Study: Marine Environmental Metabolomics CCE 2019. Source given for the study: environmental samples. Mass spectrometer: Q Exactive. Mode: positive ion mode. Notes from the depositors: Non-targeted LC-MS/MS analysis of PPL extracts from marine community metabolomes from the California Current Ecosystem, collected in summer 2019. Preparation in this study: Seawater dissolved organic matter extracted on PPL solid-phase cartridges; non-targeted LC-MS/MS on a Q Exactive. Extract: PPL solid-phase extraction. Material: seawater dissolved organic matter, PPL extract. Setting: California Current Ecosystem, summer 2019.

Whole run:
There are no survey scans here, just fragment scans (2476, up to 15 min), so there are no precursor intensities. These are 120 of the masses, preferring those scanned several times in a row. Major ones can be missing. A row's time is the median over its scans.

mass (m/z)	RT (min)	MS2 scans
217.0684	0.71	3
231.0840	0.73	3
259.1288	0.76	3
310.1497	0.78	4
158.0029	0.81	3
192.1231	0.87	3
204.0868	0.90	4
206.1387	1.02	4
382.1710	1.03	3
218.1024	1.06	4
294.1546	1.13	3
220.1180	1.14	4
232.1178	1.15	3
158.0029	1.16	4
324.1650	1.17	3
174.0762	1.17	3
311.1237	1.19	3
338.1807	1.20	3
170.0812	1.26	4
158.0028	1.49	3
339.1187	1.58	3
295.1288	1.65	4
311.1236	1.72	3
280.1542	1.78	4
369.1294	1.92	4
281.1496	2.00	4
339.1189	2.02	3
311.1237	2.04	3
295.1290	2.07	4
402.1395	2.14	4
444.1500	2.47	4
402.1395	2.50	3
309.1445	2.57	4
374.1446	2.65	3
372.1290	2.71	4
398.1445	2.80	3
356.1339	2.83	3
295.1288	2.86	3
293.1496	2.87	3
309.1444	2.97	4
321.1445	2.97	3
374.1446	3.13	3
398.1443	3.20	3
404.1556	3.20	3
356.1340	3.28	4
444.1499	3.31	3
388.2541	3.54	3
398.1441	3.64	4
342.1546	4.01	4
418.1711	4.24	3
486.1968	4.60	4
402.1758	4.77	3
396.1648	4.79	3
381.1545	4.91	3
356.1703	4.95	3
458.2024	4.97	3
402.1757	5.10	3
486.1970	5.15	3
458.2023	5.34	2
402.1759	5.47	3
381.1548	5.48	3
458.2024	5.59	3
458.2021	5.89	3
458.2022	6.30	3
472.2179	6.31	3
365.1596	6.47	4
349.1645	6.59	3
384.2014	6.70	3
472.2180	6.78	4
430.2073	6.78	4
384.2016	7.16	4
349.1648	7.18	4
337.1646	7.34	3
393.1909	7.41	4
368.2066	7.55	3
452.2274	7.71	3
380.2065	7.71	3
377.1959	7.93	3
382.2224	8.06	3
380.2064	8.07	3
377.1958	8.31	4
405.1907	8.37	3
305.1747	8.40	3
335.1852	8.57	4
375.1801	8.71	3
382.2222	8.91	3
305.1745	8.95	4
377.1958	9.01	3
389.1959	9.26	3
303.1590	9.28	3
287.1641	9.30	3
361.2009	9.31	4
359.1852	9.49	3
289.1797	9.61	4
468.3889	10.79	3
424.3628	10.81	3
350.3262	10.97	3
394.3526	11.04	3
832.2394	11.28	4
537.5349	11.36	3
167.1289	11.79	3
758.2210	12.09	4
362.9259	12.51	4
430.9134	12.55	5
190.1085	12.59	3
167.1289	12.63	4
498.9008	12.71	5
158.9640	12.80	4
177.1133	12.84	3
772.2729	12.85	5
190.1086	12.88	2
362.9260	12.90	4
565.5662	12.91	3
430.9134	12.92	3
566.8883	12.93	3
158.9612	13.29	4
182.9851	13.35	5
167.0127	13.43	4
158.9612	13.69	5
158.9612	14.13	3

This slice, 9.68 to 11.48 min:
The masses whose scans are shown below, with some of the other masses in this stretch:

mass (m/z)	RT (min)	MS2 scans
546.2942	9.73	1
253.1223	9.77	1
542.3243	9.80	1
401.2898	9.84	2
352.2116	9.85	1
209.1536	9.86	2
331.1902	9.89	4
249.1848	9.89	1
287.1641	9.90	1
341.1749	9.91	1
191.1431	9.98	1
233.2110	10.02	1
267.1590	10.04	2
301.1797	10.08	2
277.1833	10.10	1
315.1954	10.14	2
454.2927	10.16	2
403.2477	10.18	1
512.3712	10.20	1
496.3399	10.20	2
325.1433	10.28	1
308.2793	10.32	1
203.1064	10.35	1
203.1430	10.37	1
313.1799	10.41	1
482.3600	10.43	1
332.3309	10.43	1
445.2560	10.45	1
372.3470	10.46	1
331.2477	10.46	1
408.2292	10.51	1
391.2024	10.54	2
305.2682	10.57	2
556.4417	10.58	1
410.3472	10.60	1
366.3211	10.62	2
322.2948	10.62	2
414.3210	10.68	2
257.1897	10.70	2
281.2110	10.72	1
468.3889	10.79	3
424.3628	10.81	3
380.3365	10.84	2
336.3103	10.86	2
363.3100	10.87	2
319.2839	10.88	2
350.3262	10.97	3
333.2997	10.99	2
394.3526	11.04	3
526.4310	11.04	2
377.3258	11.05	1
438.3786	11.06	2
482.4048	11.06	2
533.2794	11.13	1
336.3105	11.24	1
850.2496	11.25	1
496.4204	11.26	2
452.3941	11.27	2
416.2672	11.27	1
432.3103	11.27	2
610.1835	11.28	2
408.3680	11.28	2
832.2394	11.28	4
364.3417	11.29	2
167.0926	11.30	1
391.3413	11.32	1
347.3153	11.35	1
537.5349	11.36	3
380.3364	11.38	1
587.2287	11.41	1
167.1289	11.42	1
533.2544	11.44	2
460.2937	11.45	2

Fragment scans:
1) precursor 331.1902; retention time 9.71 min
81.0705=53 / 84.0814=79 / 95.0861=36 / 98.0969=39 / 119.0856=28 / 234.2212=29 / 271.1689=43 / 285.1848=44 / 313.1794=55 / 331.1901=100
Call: Mass differences fit H2O to 313.1794, CH2O2 to 285.1848, C2H4O2 to 271.1689. Fragments with one fitting formula: 119.0856 C9H11+, 98.0969 C6H12N+, 95.0861 C7H11+, 84.0814 C5H10N+, 81.0705 C6H9+. Often a marker: 84.0814 (lysine or pipecolate immonium); isomers are possible.

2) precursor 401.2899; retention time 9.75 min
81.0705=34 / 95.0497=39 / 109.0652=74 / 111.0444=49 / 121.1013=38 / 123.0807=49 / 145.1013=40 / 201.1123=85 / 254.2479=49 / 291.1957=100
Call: Fragments with one fitting formula: 123.0807 C8H11O+, 121.1013 C9H13+, 111.0444 C6H7O2+, 109.0652 C7H9O+, 95.0497 C6H7O+, 81.0705 C6H9+. Ranked ion formulas (unconfirmed): C22H41O6+, score 0.49.

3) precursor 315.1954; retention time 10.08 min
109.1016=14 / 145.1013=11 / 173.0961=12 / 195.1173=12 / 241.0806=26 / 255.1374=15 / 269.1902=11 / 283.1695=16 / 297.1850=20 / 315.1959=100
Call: The ion is C20H27O3+. (p = 0.99).
Peak formulas, by exact mass: 109.1016: C8H13+; 195.1173: C15H15+ (C5H12O3 lost); 269.1902: C19H25O+ (CH2O2 lost); 283.1695: C19H23O2+ (CH4O lost); 297.1850: C20H25O2+ (H2O lost); 315.1959: C20H27O3+ precursor

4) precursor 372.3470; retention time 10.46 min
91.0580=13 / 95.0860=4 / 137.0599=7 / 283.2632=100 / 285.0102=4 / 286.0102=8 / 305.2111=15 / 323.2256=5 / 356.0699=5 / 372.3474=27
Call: Tentatively 2-hexadecanoyloxyethyl-(2-hydroxyethyl)-dimethylazanium, CCCCCCCCCCCCCCCC(=O)OCC[N+](C)(C)CCO or a related isomer (C22H46NO3, [M]+). (p = 0.63).
Peak formulas, by exact mass: 95.0860: C7H11+; 283.2632: C18H35O2+ (C4H11NO lost); 372.3474: C22H46NO3+ precursor

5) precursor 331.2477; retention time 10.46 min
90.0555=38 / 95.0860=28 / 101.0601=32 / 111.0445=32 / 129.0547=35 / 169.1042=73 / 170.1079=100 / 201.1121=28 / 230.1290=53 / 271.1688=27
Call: Likely formula C18H34O5 ([M+H]+, ion C18H35O5+). (p = 0.75).
Peak formulas, by exact mass: 95.0860: C7H11+; 101.0601: C5H9O2+; 111.0445: C6H7O2+; 129.0547: C6H9O3+; 201.1121: C10H17O4+ (C8H18O lost)

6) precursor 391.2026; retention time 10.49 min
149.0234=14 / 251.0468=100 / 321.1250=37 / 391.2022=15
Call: Likely formula C22H31O4P ([M+H]+, ion C22H32O4P+). (p = 0.99).
Candidates for C22H31O4P [M+H]+, with the chance of each: bis[4-(2-methylbutan-2-yl)phenyl] hydrogen phosphate, CCC(C)(C)c1ccc(OP(=O)(O)Oc2ccc(C(C)(C)CC)cc2)cc1, p=0.11; other, p=0.89
Peak formulas, by exact mass: 251.0468: C12H12O4P+ (C10H20 lost); 321.1250: C17H22O4P+ (C5H10 lost); 391.2022: C22H32O4P+ precursor

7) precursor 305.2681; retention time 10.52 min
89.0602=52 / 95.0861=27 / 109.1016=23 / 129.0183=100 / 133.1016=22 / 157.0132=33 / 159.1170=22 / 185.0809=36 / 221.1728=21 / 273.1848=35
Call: Tentative composition C17H37O4+. This scan alone may not settle the call.

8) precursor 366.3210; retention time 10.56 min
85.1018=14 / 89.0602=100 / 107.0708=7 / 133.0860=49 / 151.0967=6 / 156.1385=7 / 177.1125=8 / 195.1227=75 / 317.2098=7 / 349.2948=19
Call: Tentatively 2-[2-[2-(2-undecoxyethoxy)ethoxy]ethoxy]ethanol, CCCCCCCCCCCOCCOCCOCCOCCO or a related isomer (C19H40O5, [M+NH4]+). (p = 0.51).
Candidates for C19H40O5 [M+NH4]+, with the chance of each: 2-[2-[2-(2-undecoxyethoxy)ethoxy]ethoxy]ethanol, CCCCCCCCCCCOCCOCCOCCOCCO, p=0.27; other, p=0.73
Peak formulas, by exact mass: 85.1018: C6H13+; 107.0708: C4H11O3+; 151.0967: C6H15O4+; 156.1385: C9H18NO+; 195.1227: C8H19O5+ (C11H25N lost); 349.2948: C19H41O5+ (NH3 lost)

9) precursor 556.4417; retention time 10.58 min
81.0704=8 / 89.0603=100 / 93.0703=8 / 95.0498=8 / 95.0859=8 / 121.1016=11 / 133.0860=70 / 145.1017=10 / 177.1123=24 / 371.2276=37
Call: Tentatively Octaethylene glycol monododecyl ether, CCCCCCCCCCCCOCCOCCOCCOCCOCCOCCOCCOCCO or a related isomer (C28H58O9, [M+NH4]+). (p = 0.69).
Peak formulas, by exact mass: 81.0704: C6H9+; 89.0603: C4H9O2+; 93.0703: C7H9+; 95.0498: C6H7O+; 95.0859: C7H11+; 121.1016: C9H13+; 133.0860: C6H13O3+; 177.1123: C8H17O4+; 371.2276: C16H35O9+ (C12H27N lost)

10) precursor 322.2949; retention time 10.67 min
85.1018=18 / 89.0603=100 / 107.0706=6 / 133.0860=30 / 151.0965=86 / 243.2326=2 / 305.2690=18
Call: Tentatively 2-[2-(2-undecoxyethoxy)ethoxy]ethanol, CCCCCCCCCCCOCCOCCOCCO or a related isomer (C17H36O4, [M+NH4]+). (p = 0.69).
Peak formulas, by exact mass: 85.1018: C6H13+; 107.0706: C4H11O3+; 151.0965: C6H15O4+ (C11H25N lost); 305.2690: C17H37O4+ (NH3 lost)

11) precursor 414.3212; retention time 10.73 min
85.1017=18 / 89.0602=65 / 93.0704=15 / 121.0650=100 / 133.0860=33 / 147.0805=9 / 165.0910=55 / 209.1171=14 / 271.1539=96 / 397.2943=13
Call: Likely formula C23H40O5 ([M+NH4]+, ion C23H44NO5+). (p = 1.00).
Peak formulas, by exact mass: 85.1017: C6H13+; 93.0704: C7H9+; 121.0650: C8H9O+; 147.0805: C10H11O+; 165.0910: C10H13O2+; 209.1171: C12H17O3+; 271.1539: C14H23O5+ (C9H21N lost)

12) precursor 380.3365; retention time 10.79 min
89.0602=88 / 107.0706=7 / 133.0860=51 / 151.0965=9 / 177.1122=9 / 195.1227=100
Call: Tentatively 3,6,9,12-Tetraoxatetracosan-1-ol, CCCCCCCCCCCCOCCOCCOCCOCCO or a related isomer (C20H42O5, [M+NH4]+). (p = 0.69).
Peak formulas, by exact mass: 107.0706: C4H11O3+; 151.0965: C6H15O4+; 195.1227: C8H19O5+ (C12H27N lost)

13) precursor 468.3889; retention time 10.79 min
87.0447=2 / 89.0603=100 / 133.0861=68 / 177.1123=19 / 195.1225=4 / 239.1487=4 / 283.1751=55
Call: Likely formula C24H50O7 ([M+NH4]+, ion C24H54NO7+). (p = 0.84).
Candidates for C24H50O7 [M+NH4]+, with the chance of each: Hexaethylene glycol monododecyl ether, CCCCCCCCCCCCOCCOCCOCCOCCOCCOCCO, p=0.38; CCCCCCCCCCC(C)OCCOCCOCCOCCOCCOCCO (in silico), p=0.05; other, p=0.57
Peak formulas, by exact mass: 195.1225: C8H19O5+; 283.1751: C12H27O7+ (C12H27N lost)

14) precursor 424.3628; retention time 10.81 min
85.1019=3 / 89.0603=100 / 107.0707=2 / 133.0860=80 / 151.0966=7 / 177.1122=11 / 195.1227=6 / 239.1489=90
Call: [M+NH4]+ of C22H46O6; probably Laureth-5, CCCCCCCCCCCCOCCOCCOCCOCCOCCO or a near isomer. (p = 0.80).
Peak formulas, by exact mass: 151.0966: C6H15O4+; 195.1227: C8H19O5+; 239.1489: C10H23O6+ (C12H27N lost)

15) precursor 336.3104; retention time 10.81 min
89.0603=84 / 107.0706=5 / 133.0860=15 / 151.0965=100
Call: [M+NH4]+ of C18H38O4; probably Triethylene Glycol Monododecyl Ether, CCCCCCCCCCCCOCCOCCOCCO or a near isomer. (p = 0.71).
Peak formulas, by exact mass: 107.0706: C4H11O3+; 151.0965: C6H15O4+ (C12H27N lost)

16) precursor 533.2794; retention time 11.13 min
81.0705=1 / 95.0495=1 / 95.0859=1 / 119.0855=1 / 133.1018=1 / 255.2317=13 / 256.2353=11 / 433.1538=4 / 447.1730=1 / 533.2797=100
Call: Tentative composition C35H37N2O3+.

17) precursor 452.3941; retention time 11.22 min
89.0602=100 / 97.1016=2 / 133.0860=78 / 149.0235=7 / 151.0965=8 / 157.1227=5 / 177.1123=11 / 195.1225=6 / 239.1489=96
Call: [M+NH4]+ of C24H50O6; probably CCCCCCCCCCCCCCOCCOCCOCCOCCOCCO or a near isomer. (p = 0.75).
Peak formulas, by exact mass: 151.0965: C6H15O4+; 157.1227: C9H17O2+; 195.1225: C8H19O5+; 239.1489: C10H23O6+

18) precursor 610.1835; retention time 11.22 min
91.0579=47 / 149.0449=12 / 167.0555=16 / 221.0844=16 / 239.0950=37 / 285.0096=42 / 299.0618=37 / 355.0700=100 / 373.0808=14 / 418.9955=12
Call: Likely siloxane background ion. (p = 0.95)

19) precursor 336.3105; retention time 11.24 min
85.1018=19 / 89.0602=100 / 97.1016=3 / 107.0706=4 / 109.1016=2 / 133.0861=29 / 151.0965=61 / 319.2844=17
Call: [M+NH4]+ of C18H38O4; probably Triethylene Glycol Monododecyl Ether, CCCCCCCCCCCCOCCOCCOCCO or a near isomer. (p = 0.72).
Peak formulas, by exact mass: 85.1018: C6H13+; 107.0706: C4H11O3+; 151.0965: C6H15O4+ (C12H27N lost); 319.2844: C18H39O4+ (NH3 lost)

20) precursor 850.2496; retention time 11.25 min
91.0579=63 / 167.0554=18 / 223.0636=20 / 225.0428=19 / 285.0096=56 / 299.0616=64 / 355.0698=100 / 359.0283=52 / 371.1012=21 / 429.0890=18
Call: Likely siloxane background ion. (p = 0.95)

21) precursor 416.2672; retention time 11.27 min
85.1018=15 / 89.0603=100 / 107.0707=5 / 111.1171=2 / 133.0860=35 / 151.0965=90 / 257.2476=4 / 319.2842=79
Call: [M+NH4]+ of C18H38O7S; probably 2-[2-(2-dodecoxyethoxy)ethoxy]ethyl hydrogen sulfate, CCCCCCCCCCCCOCCOCCOCCOS(=O)(=O)O or a near isomer. (p = 0.70).
Peak formulas, by exact mass: 85.1018: C6H13+; 89.0603: C4H9O2+; 107.0707: C4H11O3+; 133.0860: C6H13O3+; 151.0965: C6H15O4+; 257.2476: C16H33O2+; 319.2842: C18H39O4+ (H3NO3S lost)

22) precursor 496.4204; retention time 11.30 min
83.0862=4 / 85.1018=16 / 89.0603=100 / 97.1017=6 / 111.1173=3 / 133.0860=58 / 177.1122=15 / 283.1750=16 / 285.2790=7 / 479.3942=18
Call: Tentatively 3,6,9,12,15,18-Hexaoxadotriacontan-1-ol, CCCCCCCCCCCCCCOCCOCCOCCOCCOCCOCCO or a related isomer (C26H54O7, [M+NH4]+). (p = 0.59).
Peak formulas, by exact mass: 83.0862: C6H11+; 85.1018: C6H13+; 97.1017: C7H13+; 283.1750: C12H27O7+; 479.3942: C26H55O7+ (NH3 lost)

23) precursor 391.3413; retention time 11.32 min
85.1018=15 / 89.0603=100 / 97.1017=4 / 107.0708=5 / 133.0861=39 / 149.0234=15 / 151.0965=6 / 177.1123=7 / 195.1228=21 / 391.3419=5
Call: Tentatively 2-[2-[2-(2-tetradecoxyethoxy)ethoxy]ethoxy]ethanol, CCCCCCCCCCCCCCOCCOCCOCCOCCO or a related isomer (C22H46O5, [M+H]+). (p = 0.70).
Peak formulas, by exact mass: 85.1018: C6H13+; 97.1017: C7H13+; 107.0708: C4H11O3+; 151.0965: C6H15O4+; 195.1228: C8H19O5+ (C14H28 lost); 391.3419: C22H47O5+ precursor

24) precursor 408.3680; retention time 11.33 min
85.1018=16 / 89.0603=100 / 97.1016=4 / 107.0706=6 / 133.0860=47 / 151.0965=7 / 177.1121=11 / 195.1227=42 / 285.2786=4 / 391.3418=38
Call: Appears at about the same time as scan 23, and together they fit one molecule, C22H46O5, as [M+H]+ there and [M+NH4]+ here. Tentatively 2-[2-[2-(2-tetradecoxyethoxy)ethoxy]ethoxy]ethanol, CCCCCCCCCCCCCCOCCOCCOCCOCCO or a related isomer (C22H46O5, [M+NH4]+). (p = 0.69).
Peak formulas, by exact mass: 85.1018: C6H13+; 97.1016: C7H13+; 107.0706: C4H11O3+; 151.0965: C6H15O4+; 195.1227: C8H19O5+; 391.3418: C22H47O5+ (NH3 lost)

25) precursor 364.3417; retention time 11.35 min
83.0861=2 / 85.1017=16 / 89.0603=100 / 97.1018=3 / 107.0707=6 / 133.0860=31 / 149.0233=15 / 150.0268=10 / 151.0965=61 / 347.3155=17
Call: Tentatively 2-[2-(2-tetradecoxyethoxy)ethoxy]ethanol, CCCCCCCCCCCCCCOCCOCCOCCO or a related isomer (C20H42O4, [M+NH4]+). (p = 0.61).
Peak formulas, by exact mass: 85.1017: C6H13+; 107.0707: C4H11O3+; 151.0965: C6H15O4+; 347.3155: C20H43O4+ (NH3 lost)

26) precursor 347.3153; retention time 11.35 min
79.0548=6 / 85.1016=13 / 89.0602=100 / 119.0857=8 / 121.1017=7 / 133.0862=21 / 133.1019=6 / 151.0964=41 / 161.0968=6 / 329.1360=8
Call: Elutes with scan 25, and together they fit one molecule, C20H42O4, as [M+NH4]+ there and [M+H]+ here. [M+H]+ of C20H42O4; probably 2-[2-(2-tetradecoxyethoxy)ethoxy]ethanol, CCCCCCCCCCCCCCOCCOCCOCCO or a near isomer. (p = 0.70).
Peak formulas, by exact mass: 79.0548: C6H7+; 85.1016: C6H13+; 119.0857: C9H11+; 121.1017: C9H13+; 133.1019: C10H13+; 151.0964: C6H15O4+ (C14H28 lost)

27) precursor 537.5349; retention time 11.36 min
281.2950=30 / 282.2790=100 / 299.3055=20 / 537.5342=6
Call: [M+H]+ of C34H68N2O2; probably N-[2-(hexadecanoylamino)ethyl]hexadecanamide, CCCCCCCCCCCCCCCC(=O)NCCNC(=O)CCCCCCCCCCCCCCC or a near isomer. (p = 0.73).
Peak formulas, by exact mass: 281.2950: C18H37N2+; 282.2790: C18H36NO+; 299.3055: C18H39N2O+; 537.5342: C34H69N2O2+ precursor

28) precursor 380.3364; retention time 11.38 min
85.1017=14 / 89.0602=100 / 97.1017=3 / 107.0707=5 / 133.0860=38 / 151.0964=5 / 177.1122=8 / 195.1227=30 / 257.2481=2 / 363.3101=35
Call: [M+NH4]+ of C20H42O5; probably 3,6,9,12-Tetraoxatetracosan-1-ol, CCCCCCCCCCCCOCCOCCOCCOCCO or a near isomer. (p = 0.83).
Peak formulas, by exact mass: 85.1017: C6H13+; 107.0707: C4H11O3+; 151.0964: C6H15O4+; 195.1227: C8H19O5+ (C12H27N lost)

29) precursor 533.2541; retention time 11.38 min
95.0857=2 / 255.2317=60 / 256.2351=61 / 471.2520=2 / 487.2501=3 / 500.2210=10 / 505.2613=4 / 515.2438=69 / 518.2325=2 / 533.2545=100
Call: Tentative composition C33H33N4O3+. This scan alone may not settle the call.

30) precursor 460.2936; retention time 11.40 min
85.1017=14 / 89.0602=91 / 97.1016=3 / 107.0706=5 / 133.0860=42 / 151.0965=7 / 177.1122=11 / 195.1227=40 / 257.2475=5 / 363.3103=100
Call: [M+NH4]+ of C20H42O8S; probably CCCCCCCCCCCCOCCOCCOCCOCCOS(=O)(=O)O or a near isomer. (p = 0.75).
Peak formulas, by exact mass: 85.1017: C6H13+; 89.0602: C4H9O2+; 107.0706: C4H11O3+; 133.0860: C6H13O3+; 151.0965: C6H15O4+; 177.1122: C8H17O4+; 195.1227: C8H19O5+; 257.2475: C16H33O2+; 363.3103: C20H43O5+ (H3NO3S lost)

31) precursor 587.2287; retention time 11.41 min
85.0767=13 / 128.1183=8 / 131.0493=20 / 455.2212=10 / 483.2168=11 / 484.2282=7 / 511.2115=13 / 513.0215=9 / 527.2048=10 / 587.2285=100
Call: Tentative composition C35H31N4O5+. This scan alone may not settle the call. (p = 0.73).
Candidates for C35H30N4O5 [M+H]+, with the chance of each: C=CC1=C(C)c2cc3[nH]c(c(C=CC(=O)O)c3C)c3c4nc(cc5[nH]c(cc1n2)c(C)c5C=C)C(C)=C4C(=O)C3C(=O)OC, p=0.27; other, p=0.73
Peak formulas, by exact mass: 85.0767: C4H9N2+; 128.1183: C6H14N3+; 131.0493: C9H7O+; 484.2282: C34H30NO2+ (CHN3O3 lost); 587.2285: C35H31N4O5+ precursor

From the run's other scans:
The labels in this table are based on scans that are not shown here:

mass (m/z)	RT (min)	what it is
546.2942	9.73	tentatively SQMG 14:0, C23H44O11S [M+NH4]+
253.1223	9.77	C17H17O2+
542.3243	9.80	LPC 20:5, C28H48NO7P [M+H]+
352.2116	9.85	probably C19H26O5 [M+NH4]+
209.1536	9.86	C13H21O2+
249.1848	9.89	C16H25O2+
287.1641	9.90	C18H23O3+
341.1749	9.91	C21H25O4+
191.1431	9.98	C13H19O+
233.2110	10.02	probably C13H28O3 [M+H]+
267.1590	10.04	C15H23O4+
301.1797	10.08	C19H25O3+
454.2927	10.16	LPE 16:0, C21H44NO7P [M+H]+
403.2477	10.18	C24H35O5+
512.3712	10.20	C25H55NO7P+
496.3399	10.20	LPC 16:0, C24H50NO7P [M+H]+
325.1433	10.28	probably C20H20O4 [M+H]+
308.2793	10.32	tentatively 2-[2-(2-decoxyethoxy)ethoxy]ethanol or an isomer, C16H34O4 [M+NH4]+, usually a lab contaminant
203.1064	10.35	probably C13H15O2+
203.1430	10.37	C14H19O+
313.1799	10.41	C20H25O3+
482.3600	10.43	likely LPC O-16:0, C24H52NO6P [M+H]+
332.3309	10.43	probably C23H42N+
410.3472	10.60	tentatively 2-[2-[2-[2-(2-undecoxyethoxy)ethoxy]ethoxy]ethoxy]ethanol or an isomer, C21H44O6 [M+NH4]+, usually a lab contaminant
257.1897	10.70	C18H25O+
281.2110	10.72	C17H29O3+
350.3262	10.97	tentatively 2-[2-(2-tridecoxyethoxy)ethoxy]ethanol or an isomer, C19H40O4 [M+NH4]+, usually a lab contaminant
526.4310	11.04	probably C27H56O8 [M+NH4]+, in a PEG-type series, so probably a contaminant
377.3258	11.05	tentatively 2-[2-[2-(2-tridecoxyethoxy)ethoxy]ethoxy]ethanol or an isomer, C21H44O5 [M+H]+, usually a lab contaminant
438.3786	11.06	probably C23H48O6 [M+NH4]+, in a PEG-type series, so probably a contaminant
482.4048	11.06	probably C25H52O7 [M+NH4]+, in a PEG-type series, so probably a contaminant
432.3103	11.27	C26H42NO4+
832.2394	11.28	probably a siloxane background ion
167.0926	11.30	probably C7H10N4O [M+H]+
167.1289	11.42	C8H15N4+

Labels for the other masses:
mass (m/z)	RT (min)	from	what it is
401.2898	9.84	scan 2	unlabelled
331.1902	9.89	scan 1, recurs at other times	unlabelled (perhaps background, or a peak's tail)
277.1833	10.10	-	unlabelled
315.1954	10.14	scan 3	C20H27O3+
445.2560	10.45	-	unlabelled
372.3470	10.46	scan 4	tentatively 2-hexadecanoyloxyethyl-(2-hydroxyethyl)-dimethylazanium or an isomer, C22H46NO3 [M]+
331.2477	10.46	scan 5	probably C18H34O5 [M+H]+
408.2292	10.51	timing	probably [M+NH4]+ of the molecule that gives 391.2024 (C22H31O4P)
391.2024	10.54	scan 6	probably C22H31O4P [M+H]+
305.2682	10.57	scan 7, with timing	probably [M+H]+ of the molecule that gives 322.2948 (tentatively 2-[2-(2-undecoxyethoxy)ethoxy]ethanol or an isomer), usually a lab contaminant
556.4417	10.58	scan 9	tentatively Octaethylene glycol monododecyl ether or an isomer, C28H58O9 [M+NH4]+, usually a lab contaminant
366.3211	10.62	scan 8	tentatively 2-[2-[2-(2-undecoxyethoxy)ethoxy]ethoxy]ethanol or an isomer, C19H40O5 [M+NH4]+, usually a lab contaminant
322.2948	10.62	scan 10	tentatively 2-[2-(2-undecoxyethoxy)ethoxy]ethanol or an isomer, C17H36O4 [M+NH4]+, usually a lab contaminant
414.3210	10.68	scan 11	probably C23H40O5 [M+NH4]+, in a PEG-type series, so probably a contaminant
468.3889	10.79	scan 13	probably C24H50O7 [M+NH4]+, in a PEG-type series, so probably a contaminant
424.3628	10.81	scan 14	likely Laureth-5 or an isomer, C22H46O6 [M+NH4]+, usually a lab contaminant
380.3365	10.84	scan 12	tentatively 3,6,9,12-Tetraoxatetracosan-1-ol or an isomer, C20H42O5 [M+NH4]+, usually a lab contaminant
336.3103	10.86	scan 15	likely Triethylene Glycol Monododecyl Ether or an isomer, C18H38O4 [M+NH4]+, usually a lab contaminant
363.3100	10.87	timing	probably [M+H]+ of the molecule that gives 380.3365 (tentatively 3,6,9,12-Tetraoxatetracosan-1-ol or an isomer), usually a lab contaminant
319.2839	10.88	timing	probably [M+H]+ of the molecule that gives 336.3103 (likely Triethylene Glycol Monododecyl Ether or an isomer), usually a lab contaminant
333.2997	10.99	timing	probably [M+H]+ of the molecule that gives 350.3262 (tentatively 2-[2-(2-tridecoxyethoxy)ethoxy]ethanol or an isomer), usually a lab contaminant
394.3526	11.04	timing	probably [M+NH4]+ of the molecule that gives 377.3258 (C21H44O5), usually a lab contaminant
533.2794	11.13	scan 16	tentatively C35H37N2O3+
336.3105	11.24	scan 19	likely Triethylene Glycol Monododecyl Ether or an isomer, C18H38O4 [M+NH4]+, usually a lab contaminant
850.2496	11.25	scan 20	probably a siloxane background ion
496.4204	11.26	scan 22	tentatively 3,6,9,12,15,18-Hexaoxadotriacontan-1-ol or an isomer, C26H54O7 [M+NH4]+, usually a lab contaminant
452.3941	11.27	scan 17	likely CCCCCCCCCCCCCCOCCOCCOCCOCCOCCO or an isomer, C24H50O6 [M+NH4]+, usually a lab contaminant
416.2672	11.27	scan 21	likely 2-[2-(2-dodecoxyethoxy)ethoxy]ethyl hydrogen sulfate or an isomer, C18H38O7S [M+NH4]+, usually a lab contaminant
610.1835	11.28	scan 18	probably a siloxane background ion
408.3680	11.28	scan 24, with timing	probably [M+NH4]+ of the molecule that gives 391.3413 (C22H46O5), usually a lab contaminant
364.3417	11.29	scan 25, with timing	probably [M+NH4]+ of the molecule that gives 347.3153 (likely 2-[2-(2-tetradecoxyethoxy)ethoxy]ethanol or an isomer), usually a lab contaminant
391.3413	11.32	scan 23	tentatively 2-[2-[2-(2-tetradecoxyethoxy)ethoxy]ethoxy]ethanol or an isomer, C22H46O5 [M+H]+, usually a lab contaminant
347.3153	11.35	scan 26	likely 2-[2-(2-tetradecoxyethoxy)ethoxy]ethanol or an isomer, C20H42O4 [M+H]+, usually a lab contaminant
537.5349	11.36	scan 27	likely N-[2-(hexadecanoylamino)ethyl]hexadecanamide or an isomer, C34H68N2O2 [M+H]+, usually a lab contaminant
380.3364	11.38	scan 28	likely 3,6,9,12-Tetraoxatetracosan-1-ol or an isomer, C20H42O5 [M+NH4]+, usually a lab contaminant
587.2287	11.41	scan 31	tentatively C35H31N4O5+
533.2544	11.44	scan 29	tentatively C33H33N4O3+
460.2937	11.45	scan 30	likely CCCCCCCCCCCCOCCOCCOCCOCCOS(=O)(=O)O or an isomer, C20H42O8S [M+NH4]+, usually a lab contaminant

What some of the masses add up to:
- At 10.54 min, 2 masses probably come from one molecule, C22H31O4P: 391.2024 [M+H]+ and 408.2292 [M+NH4]+.
- At 10.62 min, 2 masses probably come from one molecule, tentatively 2-[2-(2-undecoxyethoxy)ethoxy]ethanol or an isomer (C17H36O4), usually a lab contaminant: 322.2948 [M+NH4]+ and 305.2682 [M+H]+.
- At 10.84 min, 2 masses probably come from one molecule, tentatively 3,6,9,12-Tetraoxatetracosan-1-ol or an isomer (C20H42O5), usually a lab contaminant: 380.3365 [M+NH4]+ and 363.3100 [M+H]+.
- At 10.86 min, 2 masses probably come from one molecule, likely Triethylene Glycol Monododecyl Ether or an isomer (C18H38O4), usually a lab contaminant: 336.3103 [M+NH4]+ and 319.2839 [M+H]+.
- At 10.97 min, 2 masses probably come from one molecule, tentatively 2-[2-(2-tridecoxyethoxy)ethoxy]ethanol or an isomer (C19H40O4), usually a lab contaminant: 350.3262 [M+NH4]+ and 333.2997 [M+H]+.
- At 11.05 min, 2 masses probably come from one molecule, tentatively 2-[2-[2-(2-tridecoxyethoxy)ethoxy]ethoxy]ethanol or an isomer (C21H44O5), usually a lab contaminant: 377.3258 [M+H]+ and 394.3526 [M+NH4]+.
- At 11.32 min, 2 masses probably come from one molecule, tentatively 2-[2-[2-(2-tetradecoxyethoxy)ethoxy]ethoxy]ethanol or an isomer (C22H46O5), usually a lab contaminant: 391.3413 [M+H]+ and 408.3680 [M+NH4]+.
- At 11.35 min, 2 masses probably come from one molecule, likely 2-[2-(2-tetradecoxyethoxy)ethoxy]ethanol or an isomer (C20H42O4), usually a lab contaminant: 347.3153 [M+H]+ and 364.3417 [M+NH4]+.